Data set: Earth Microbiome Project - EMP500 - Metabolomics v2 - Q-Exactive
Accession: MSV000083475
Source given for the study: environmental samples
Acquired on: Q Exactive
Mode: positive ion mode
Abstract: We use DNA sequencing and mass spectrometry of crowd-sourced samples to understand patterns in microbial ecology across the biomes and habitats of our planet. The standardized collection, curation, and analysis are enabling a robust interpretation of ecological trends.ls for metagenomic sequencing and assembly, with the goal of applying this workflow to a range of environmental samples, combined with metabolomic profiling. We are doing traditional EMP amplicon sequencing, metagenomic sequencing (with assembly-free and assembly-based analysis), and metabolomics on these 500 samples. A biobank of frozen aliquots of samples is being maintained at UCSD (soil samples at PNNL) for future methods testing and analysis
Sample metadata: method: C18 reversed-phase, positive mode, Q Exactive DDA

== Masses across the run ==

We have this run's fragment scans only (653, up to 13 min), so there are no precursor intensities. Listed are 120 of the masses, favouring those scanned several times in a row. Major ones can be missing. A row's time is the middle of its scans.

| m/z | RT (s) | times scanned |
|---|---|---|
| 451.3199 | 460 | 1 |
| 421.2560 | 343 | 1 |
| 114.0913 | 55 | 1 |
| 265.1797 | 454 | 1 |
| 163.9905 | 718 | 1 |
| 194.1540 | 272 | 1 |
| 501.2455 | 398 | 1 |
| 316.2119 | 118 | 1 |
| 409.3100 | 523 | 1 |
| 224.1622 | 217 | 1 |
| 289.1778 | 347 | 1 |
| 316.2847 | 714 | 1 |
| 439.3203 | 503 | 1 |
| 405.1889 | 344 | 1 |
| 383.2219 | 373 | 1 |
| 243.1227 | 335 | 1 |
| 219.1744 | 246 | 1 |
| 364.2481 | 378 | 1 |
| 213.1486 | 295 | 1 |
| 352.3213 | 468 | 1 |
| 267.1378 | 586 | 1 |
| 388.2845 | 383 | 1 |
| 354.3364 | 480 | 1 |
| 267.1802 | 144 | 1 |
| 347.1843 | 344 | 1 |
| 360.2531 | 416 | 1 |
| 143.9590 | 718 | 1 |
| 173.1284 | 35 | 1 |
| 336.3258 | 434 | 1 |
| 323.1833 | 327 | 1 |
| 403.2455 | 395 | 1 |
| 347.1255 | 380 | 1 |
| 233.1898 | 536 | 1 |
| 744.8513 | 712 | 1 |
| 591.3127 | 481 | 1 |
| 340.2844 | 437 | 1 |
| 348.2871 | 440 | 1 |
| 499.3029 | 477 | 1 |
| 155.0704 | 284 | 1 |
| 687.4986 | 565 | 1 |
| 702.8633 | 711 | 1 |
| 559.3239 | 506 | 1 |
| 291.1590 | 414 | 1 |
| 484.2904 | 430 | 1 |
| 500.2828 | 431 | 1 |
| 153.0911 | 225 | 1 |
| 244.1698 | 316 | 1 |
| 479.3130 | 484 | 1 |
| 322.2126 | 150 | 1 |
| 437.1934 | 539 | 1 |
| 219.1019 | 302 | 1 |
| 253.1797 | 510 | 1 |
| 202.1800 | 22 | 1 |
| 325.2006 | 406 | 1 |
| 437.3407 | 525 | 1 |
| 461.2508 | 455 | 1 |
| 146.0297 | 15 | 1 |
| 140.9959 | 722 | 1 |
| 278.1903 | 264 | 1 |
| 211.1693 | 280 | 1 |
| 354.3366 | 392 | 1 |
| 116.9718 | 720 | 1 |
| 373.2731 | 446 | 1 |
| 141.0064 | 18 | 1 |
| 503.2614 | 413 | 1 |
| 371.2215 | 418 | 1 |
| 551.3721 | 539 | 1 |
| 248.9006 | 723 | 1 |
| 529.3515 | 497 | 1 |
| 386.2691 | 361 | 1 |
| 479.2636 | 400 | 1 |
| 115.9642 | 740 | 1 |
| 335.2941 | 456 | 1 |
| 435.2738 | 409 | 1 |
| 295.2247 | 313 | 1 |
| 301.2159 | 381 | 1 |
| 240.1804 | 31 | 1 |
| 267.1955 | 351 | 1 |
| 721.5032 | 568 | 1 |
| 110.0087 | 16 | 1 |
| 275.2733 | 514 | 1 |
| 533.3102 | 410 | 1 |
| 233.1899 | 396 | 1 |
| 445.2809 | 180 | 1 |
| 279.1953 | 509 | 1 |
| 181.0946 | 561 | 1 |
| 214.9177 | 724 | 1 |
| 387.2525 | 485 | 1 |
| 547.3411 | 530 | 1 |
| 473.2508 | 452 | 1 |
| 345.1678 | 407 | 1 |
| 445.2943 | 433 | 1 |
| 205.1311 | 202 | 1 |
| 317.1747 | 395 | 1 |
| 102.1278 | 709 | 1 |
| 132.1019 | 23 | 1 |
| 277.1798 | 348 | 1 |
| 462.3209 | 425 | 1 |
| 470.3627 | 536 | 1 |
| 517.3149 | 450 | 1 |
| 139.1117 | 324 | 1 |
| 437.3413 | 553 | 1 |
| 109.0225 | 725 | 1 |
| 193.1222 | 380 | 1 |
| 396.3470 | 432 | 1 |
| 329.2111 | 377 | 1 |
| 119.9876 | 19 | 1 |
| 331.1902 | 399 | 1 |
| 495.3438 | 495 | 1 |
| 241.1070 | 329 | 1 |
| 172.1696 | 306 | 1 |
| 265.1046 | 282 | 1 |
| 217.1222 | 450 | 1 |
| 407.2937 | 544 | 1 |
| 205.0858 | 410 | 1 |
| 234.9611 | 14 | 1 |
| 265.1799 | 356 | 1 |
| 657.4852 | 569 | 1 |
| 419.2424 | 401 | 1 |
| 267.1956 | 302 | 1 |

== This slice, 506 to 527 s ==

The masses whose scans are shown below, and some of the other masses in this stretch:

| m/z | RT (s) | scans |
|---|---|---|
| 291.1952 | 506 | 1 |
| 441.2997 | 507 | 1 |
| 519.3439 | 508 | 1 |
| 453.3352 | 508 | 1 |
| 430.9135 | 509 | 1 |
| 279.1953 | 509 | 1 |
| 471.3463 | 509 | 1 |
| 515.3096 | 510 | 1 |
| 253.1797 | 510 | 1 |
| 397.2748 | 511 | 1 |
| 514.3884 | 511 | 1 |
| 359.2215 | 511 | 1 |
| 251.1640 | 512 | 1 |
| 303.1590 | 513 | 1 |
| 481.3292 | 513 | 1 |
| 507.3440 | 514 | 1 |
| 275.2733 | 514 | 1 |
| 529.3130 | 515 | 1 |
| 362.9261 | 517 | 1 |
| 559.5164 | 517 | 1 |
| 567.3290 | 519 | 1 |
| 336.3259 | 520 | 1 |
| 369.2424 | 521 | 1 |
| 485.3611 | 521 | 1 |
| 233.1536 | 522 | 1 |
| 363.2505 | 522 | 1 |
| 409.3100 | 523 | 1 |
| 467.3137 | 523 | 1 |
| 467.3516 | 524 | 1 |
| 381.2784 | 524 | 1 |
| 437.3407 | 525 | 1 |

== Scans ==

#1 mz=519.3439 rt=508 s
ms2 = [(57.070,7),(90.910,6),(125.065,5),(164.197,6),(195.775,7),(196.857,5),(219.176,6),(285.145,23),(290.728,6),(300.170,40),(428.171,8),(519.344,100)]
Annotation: [2M+Na]+ of C16H24O2; best candidate, uncertain: 3',5'-Bis(tert-butyl)-4'-hydroxyacetophenone, CC(=O)c1cc(C(C)(C)C)c(O)c(C(C)(C)C)c1. This ion alone may not settle the call. Confidence 0.69.
Peaks:
- 57.070 = C4H9+
- 285.145 = C16H22NaO3+
- 300.170 = C17H25NaO3+•
- 519.344 = C32H48NaO4+ (precursor)

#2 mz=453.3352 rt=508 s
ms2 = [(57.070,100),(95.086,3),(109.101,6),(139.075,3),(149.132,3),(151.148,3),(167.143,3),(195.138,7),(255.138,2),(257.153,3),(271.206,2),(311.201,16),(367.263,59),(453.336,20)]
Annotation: The ion is C30H45O3+. Confidence 1.00.
Peaks:
- 57.070 = C4H9+
- 109.101 = C8H13+
- 195.138 = C12H19O2+
- 311.201 = C21H27O2+
- 367.263 = C25H35O2+ (loss of C5H10O)
- 453.336 = C30H45O3+ (precursor)

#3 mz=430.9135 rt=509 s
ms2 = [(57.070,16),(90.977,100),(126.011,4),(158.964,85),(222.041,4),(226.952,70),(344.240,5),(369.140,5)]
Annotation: Likely salt cluster ion. Confidence 0.84.

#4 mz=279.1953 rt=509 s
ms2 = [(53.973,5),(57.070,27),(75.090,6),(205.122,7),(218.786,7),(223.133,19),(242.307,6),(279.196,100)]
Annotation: The ion is C17H27O3+. Confidence 0.97.
Peaks:
- 57.070 = C4H9+
- 205.122 = C13H17O2+ (loss of C4H10O)
- 223.133 = C13H19O3+ (loss of C4H8)
- 279.196 = C17H27O3+ (precursor)

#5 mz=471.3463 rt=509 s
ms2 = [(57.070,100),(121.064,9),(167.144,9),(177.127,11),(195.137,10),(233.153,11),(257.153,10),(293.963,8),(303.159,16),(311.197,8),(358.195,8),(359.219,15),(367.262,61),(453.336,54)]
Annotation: Likely formula C30H46O4 ([M+H]+, ion C30H47O4+). Confidence 0.84.
Peaks:
- 57.070 = C4H9+
- 121.064 = C8H9O+
- 167.144 = C11H19O+
- 177.127 = C12H17O+
- 195.137 = C12H19O2+
- 233.153 = C15H21O2+
- 257.153 = C17H21O2+
- 303.159 = C18H23O4+
- 453.336 = C30H45O3+ (loss of H2O)

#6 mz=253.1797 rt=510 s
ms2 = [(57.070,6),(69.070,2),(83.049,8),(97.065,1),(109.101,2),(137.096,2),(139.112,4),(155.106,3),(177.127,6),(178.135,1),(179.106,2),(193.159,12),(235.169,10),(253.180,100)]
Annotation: Likely formula C15H24O3 ([M+H]+, ion C15H25O3+). Confidence 0.88.
Peaks:
- 57.070 = C4H9+
- 69.070 = C5H9+
- 83.049 = C5H7O+
- 97.065 = C6H9O+
- 109.101 = C8H13+
- 137.096 = C9H13O+
- 139.112 = C9H15O+
- 155.106 = C9H15O2+ (loss of C6H10O)
- 177.127 = C12H17O+ (loss of C3H8O2)
- 178.135 = C12H18O+•
- 179.106 = C11H15O2+ (loss of C4H10O)
- 193.159 = C13H21O+ (loss of C2H4O2)
- 235.169 = C15H23O2+ (loss of H2O)
- 253.180 = C15H25O3+ (precursor)

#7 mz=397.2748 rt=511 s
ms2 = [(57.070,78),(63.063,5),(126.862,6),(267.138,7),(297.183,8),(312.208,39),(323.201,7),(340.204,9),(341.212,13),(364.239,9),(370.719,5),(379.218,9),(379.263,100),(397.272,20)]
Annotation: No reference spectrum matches. No confident formula. Losses from the precursor: H2O to 379.263, C4H8 to 341.212. By mass alone: 57.070 C4H9+.

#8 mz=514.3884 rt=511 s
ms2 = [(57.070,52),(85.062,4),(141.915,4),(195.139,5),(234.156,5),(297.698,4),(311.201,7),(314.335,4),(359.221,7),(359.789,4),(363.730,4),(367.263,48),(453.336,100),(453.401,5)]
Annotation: Appears at about the same time as scan 1, and the two masses fit one molecule, C16H24O2, as [2M+Na]+ there and [2M+NH4]+ here. The ion is then C32H52NO4+.
Peaks:
- 57.070 = C4H9+
- 195.139 = C12H19O2+
- 311.201 = C21H27O2+
- 359.221 = C22H31O4+
- 367.263 = C25H35O2+
- 453.336 = C30H45O3+ (loss of C2H7NO)

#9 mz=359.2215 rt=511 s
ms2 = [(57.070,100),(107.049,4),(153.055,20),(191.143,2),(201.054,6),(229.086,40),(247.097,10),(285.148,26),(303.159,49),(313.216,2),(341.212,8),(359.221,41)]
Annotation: The ion is C22H31O4+. Confidence 0.99.
Peaks:
- 57.070 = C4H9+
- 153.055 = C8H9O3+
- 201.054 = C12H9O3+
- 229.086 = C14H13O3+
- 247.097 = C14H15O4+
- 285.148 = C18H21O3+ (loss of C4H10O)
- 303.159 = C18H23O4+ (loss of C4H8)
- 341.212 = C22H29O3+ (loss of H2O)
- 359.221 = C22H31O4+ (precursor)

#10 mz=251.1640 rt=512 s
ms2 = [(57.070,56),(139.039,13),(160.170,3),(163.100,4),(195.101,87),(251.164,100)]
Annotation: [M+H]+ of C15H22O3, probably 3,5-Di-Tert-Butyl-4-Hydroxybenzoic Acid, CC(C)(C)c1cc(C(=O)O)cc(C(C)(C)C)c1O. Confidence 0.71. Likely class: Benzene and substituted derivatives.
Peaks:
- 57.070 = C4H9+ (*C(C)(C)C)
- 139.039 = C7H7O3+
- 195.101 = C11H15O3+ (*c1cc(C(=O)O)cc(C(C)(C)C)c1O)
- 251.164 = C15H23O3+ (precursor)
Structure candidates for C15H22O3 [M+H]+, most likely first:
- 3,5-Di-Tert-Butyl-4-Hydroxybenzoic Acid, CC(C)(C)c1cc(C(=O)O)cc(C(C)(C)C)c1O 71%
- none of these 29%

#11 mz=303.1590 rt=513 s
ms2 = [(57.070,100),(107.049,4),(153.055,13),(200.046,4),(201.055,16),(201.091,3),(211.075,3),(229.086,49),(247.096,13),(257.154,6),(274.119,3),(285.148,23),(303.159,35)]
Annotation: The ion is C18H23O4+. Confidence 0.99.
Peaks:
- 57.070 = C4H9+
- 107.049 = C7H7O+
- 153.055 = C8H9O3+
- 201.055 = C12H9O3+
- 229.086 = C14H13O3+ (loss of C4H10O)
- 247.096 = C14H15O4+ (loss of C4H8)
- 257.154 = C17H21O2+ (loss of CH2O2)
- 285.148 = C18H21O3+ (loss of H2O)
- 303.159 = C18H23O4+ (precursor)

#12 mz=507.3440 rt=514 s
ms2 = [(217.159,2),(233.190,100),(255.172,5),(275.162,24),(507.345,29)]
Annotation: Best ion formula, uncertain: C31H48NaO4+. This ion alone may not settle the call. Confidence 0.63.
Peaks:
- 233.190 = C16H25O+
- 255.172 = C16H24NaO+
- 275.162 = C15H24NaO3+
- 507.345 = C31H48NaO4+ (precursor)

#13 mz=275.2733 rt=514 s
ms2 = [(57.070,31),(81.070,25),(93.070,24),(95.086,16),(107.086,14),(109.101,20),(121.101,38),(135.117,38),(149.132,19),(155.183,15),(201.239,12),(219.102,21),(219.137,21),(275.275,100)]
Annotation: Best ion formula, uncertain: C20H35+. Confidence 0.85.
Peaks:
- 57.070 = C4H9+
- 81.070 = C6H9+
- 93.070 = C7H9+
- 95.086 = C7H11+
- 107.086 = C8H11+
- 109.101 = C8H13+
- 121.101 = C9H13+
- 135.117 = C10H15+
- 149.132 = C11H17+
- 275.275 = C20H35+ (precursor)

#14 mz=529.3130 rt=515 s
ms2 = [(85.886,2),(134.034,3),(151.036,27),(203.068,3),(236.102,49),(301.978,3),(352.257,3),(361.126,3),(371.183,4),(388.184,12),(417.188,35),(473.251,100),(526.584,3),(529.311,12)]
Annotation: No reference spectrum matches. No confident formula. Losses from the precursor: C4H8 to 473.251.

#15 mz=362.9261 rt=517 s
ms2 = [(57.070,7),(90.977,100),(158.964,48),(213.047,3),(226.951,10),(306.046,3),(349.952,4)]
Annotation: Likely salt cluster ion. Confidence 0.94.

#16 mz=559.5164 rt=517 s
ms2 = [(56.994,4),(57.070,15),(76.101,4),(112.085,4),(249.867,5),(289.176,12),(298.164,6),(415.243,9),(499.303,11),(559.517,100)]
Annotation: The ion is C34H68N2NaO2+. This ion alone may not settle the call.

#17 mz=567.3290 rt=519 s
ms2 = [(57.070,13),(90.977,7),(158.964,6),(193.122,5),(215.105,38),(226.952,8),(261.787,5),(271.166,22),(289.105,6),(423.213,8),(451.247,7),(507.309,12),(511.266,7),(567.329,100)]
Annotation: Best ion formula, uncertain: C32H48NaO7+. Confidence 0.68.
Peaks:
- 57.070 = C4H9+
- 193.122 = C12H17O2+
- 215.105 = C12H16NaO2+
- 271.166 = C16H24NaO2+
- 289.105 = C14H18NaO5+
- 423.213 = C24H32NaO5+
- 511.266 = C28H40NaO7+ (loss of C4H8)
- 567.329 = C32H48NaO7+ (precursor)

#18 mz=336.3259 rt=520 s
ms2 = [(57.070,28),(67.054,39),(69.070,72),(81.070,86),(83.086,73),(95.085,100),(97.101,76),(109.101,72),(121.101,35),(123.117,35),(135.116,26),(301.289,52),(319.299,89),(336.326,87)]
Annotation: Likely formula C22H41NO ([M+H]+, ion C22H42NO+). Confidence 0.93.
Peaks:
- 57.070 = C4H9+
- 67.054 = C5H7+
- 69.070 = C5H9+
- 81.070 = C6H9+
- 83.086 = C6H11+
- 95.085 = C7H11+
- 97.101 = C7H13+
- 109.101 = C8H13+
- 121.101 = C9H13+
- 123.117 = C9H15+
- 135.116 = C10H15+
- 301.289 = C22H37+ (loss of H2O + NH3)
- 319.299 = C22H39O+ (loss of NH3)
- 336.326 = C22H42NO+ (precursor)

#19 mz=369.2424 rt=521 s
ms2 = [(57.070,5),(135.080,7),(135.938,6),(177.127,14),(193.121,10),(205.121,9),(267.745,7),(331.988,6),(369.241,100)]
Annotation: Best ion formula, uncertain: C24H33O3+.

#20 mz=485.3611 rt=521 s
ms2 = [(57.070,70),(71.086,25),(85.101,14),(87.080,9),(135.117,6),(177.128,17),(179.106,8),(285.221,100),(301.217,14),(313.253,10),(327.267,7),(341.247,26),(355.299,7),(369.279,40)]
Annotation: The ion is C31H49O4+. Confidence 0.93.
Peaks:
- 57.070 = C4H9+
- 71.086 = C5H11+
- 85.101 = C6H13+
- 87.080 = C5H11O+
- 135.117 = C10H15+
- 177.128 = C12H17O+
- 179.106 = C11H15O2+
- 285.221 = C20H29O+
- 301.217 = C20H29O2+
- 313.253 = C22H33O+
- 341.247 = C23H33O2+
- 355.299 = C25H39O+
- 369.279 = C25H37O2+

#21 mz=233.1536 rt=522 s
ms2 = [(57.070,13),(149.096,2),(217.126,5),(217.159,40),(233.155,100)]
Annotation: The ion is C15H21O2+.

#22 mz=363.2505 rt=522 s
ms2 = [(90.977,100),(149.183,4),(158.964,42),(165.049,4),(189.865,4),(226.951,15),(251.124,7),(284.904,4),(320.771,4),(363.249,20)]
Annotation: The ion is C20H36NaO4+. Much of the strong signal is not assigned to this ion.

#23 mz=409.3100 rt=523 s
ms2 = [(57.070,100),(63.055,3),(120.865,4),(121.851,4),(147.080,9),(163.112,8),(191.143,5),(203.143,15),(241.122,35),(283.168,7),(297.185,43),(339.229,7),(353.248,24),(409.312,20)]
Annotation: Likely formula C28H40O2 ([M+H]+, ion C28H41O2+). Confidence 0.83.
Peaks:
- 57.070 = C4H9+
- 147.080 = C10H11O+
- 163.112 = C11H15O+
- 191.143 = C13H19O+
- 203.143 = C14H19O+
- 241.122 = C16H17O2+
- 283.168 = C19H23O2+
- 297.185 = C20H25O2+
- 353.248 = C24H33O2+ (loss of C4H8)
- 409.312 = C28H41O2+ (precursor)
Structure candidates for C28H40O2 [M+H]+, most likely first:
- CC(C)(C)C1=CC(=C2C=C(C(C)(C)C)C(=O)C(C(C)(C)C)=C2)C=C(C(C)(C)C)C1=O 20%
- CC(C)(C)C1=CC(=C2C=C(C(C)(C)C)C(=O)C(C(C)(C)C)=C2)C(=O)C(C(C)(C)C)=C1 5%
- CC(C)(C)C1=CC(=C2C=C(C(C)(C)C)C=C(C(C)(C)C)C2=O)C(=O)C(C(C)(C)C)=C1 3%
- none of these 72%

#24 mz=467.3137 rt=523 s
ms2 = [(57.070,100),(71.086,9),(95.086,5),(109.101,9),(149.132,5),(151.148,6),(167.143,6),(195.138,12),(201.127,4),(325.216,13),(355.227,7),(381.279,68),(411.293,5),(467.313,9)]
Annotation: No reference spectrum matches. No confident formula. By mass alone: 167.143 C11H19O+, 151.148 C11H19+, 149.132 C11H17+, 109.101 C8H13+, 71.086 C5H11+, 57.070 C4H9+.

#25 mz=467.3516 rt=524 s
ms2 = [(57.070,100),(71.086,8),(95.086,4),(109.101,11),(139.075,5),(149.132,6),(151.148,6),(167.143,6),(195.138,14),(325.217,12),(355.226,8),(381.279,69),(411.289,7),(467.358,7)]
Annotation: Best ion formula, uncertain: C31H47O3+. Confidence 0.81.
Peaks:
- 57.070 = C4H9+
- 71.086 = C5H11+
- 95.086 = C7H11+
- 109.101 = C8H13+
- 139.075 = C8H11O2+
- 149.132 = C11H17+
- 151.148 = C11H19+
- 167.143 = C11H19O+
- 195.138 = C12H19O2+
- 325.217 = C22H29O2+
- 355.226 = C23H31O3+
- 381.279 = C26H37O2+ (loss of C5H10O)
- 411.289 = C27H39O3+ (loss of C4H8)

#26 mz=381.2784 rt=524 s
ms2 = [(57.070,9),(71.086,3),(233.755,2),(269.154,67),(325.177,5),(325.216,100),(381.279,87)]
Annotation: Level 4: C26H37O2+.
Peaks:
- 57.070 = C4H9+
- 269.154 = C18H21O2+
- 325.216 = C22H29O2+ (loss of C4H8)
- 381.279 = C26H37O2+ (precursor)

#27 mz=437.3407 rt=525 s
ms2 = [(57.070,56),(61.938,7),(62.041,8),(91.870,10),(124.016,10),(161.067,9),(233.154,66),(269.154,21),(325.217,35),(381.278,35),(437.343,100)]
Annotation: Best ion formula, uncertain: C30H45O2+. Confidence 0.59.
Peaks:
- 57.070 = C4H9+
- 233.154 = C15H21O2+
- 269.154 = C18H21O2+
- 325.217 = C22H29O2+
- 381.278 = C26H37O2+ (loss of C4H8)
- 437.343 = C30H45O2+ (precursor)
Structure candidates for C30H44O2 [M+H]+, most likely first:
- CC(C)(C)c1cc(C=Cc2cc(C(C)(C)C)c(O)c(C(C)(C)C)c2)cc(C(C)(C)C)c1O 31%
- COc1c(C(C)(C)C)cc(C=C2C=C(C(C)(C)C)C(=O)C(C(C)(C)C)=C2)cc1C(C)(C)C 7%
- none of these 62%

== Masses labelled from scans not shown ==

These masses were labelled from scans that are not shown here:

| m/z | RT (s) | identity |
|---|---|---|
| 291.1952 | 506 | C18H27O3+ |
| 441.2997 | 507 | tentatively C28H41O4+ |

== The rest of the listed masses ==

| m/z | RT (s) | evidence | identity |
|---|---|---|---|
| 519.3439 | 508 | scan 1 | tentatively 3',5'-Bis(tert-butyl)-4'-hydroxyacetophenone, C16H24O2 [2M+Na]+, usually a lab contaminant |
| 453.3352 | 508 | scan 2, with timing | probably [M+H-H2O]+ of the molecule that gives 471.3463 (C30H46O4) |
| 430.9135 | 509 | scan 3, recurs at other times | probably a salt cluster ion (perhaps background, or a peak's tail) |
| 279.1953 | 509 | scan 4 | C17H27O3+ |
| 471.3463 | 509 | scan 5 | probably C30H46O4 [M+H]+ |
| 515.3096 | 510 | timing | probably [M+2Na-H]+ of the molecule that gives 471.3463 (C30H46O4) |
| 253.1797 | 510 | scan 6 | probably C15H24O3 [M+H]+ |
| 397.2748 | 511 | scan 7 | unlabelled |
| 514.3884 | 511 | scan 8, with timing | probably [2M+NH4]+ of the molecule that gives 519.3439 (tentatively 3',5'-Bis(tert-butyl)-4'-hydroxyacetophenone), usually a lab contaminant |
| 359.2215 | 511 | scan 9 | C22H31O4+ |
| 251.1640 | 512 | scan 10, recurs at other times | likely 3,5-Di-Tert-Butyl-4-Hydroxybenzoic Acid, C15H22O3 [M+H]+, usually a lab contaminant (perhaps background, or a peak's tail) |
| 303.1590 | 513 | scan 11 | C18H23O4+ |
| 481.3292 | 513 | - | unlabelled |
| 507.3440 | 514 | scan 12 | tentatively C31H48NaO4+ |
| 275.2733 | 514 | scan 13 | tentatively C20H35+ |
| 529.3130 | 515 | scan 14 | unlabelled |
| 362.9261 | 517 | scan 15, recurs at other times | probably a salt cluster ion (perhaps background, or a peak's tail) |
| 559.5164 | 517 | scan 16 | probably C34H68N2NaO2+ |
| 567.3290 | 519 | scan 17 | tentatively C32H48NaO7+ |
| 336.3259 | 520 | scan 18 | probably C22H41NO [M+H]+ |
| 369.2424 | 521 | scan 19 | tentatively C24H33O3+ |
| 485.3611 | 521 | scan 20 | C31H49O4+ |
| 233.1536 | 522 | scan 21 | probably C15H21O2+ |
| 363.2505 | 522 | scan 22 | probably C20H36NaO4+ (the spectrum may be mixed) |
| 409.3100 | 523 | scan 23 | probably C28H40O2 [M+H]+ |
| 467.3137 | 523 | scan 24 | unlabelled |
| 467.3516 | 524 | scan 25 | tentatively C31H47O3+ |
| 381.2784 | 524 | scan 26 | C26H37O2+ |
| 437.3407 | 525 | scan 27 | tentatively C30H45O2+ |

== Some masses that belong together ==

- At 508 s, 2 masses probably come from one molecule, tentatively 3',5'-Bis(tert-butyl)-4'-hydroxyacetophenone (C16H24O2), usually a lab contaminant: 519.3439 [2M+Na]+ and 514.3884 [2M+NH4]+.
- At 509 s, 3 masses probably come from one molecule, C30H46O4: 471.3463 [M+H]+, 453.3352 [M+H-H2O]+ and 515.3096 [M+2Na-H]+.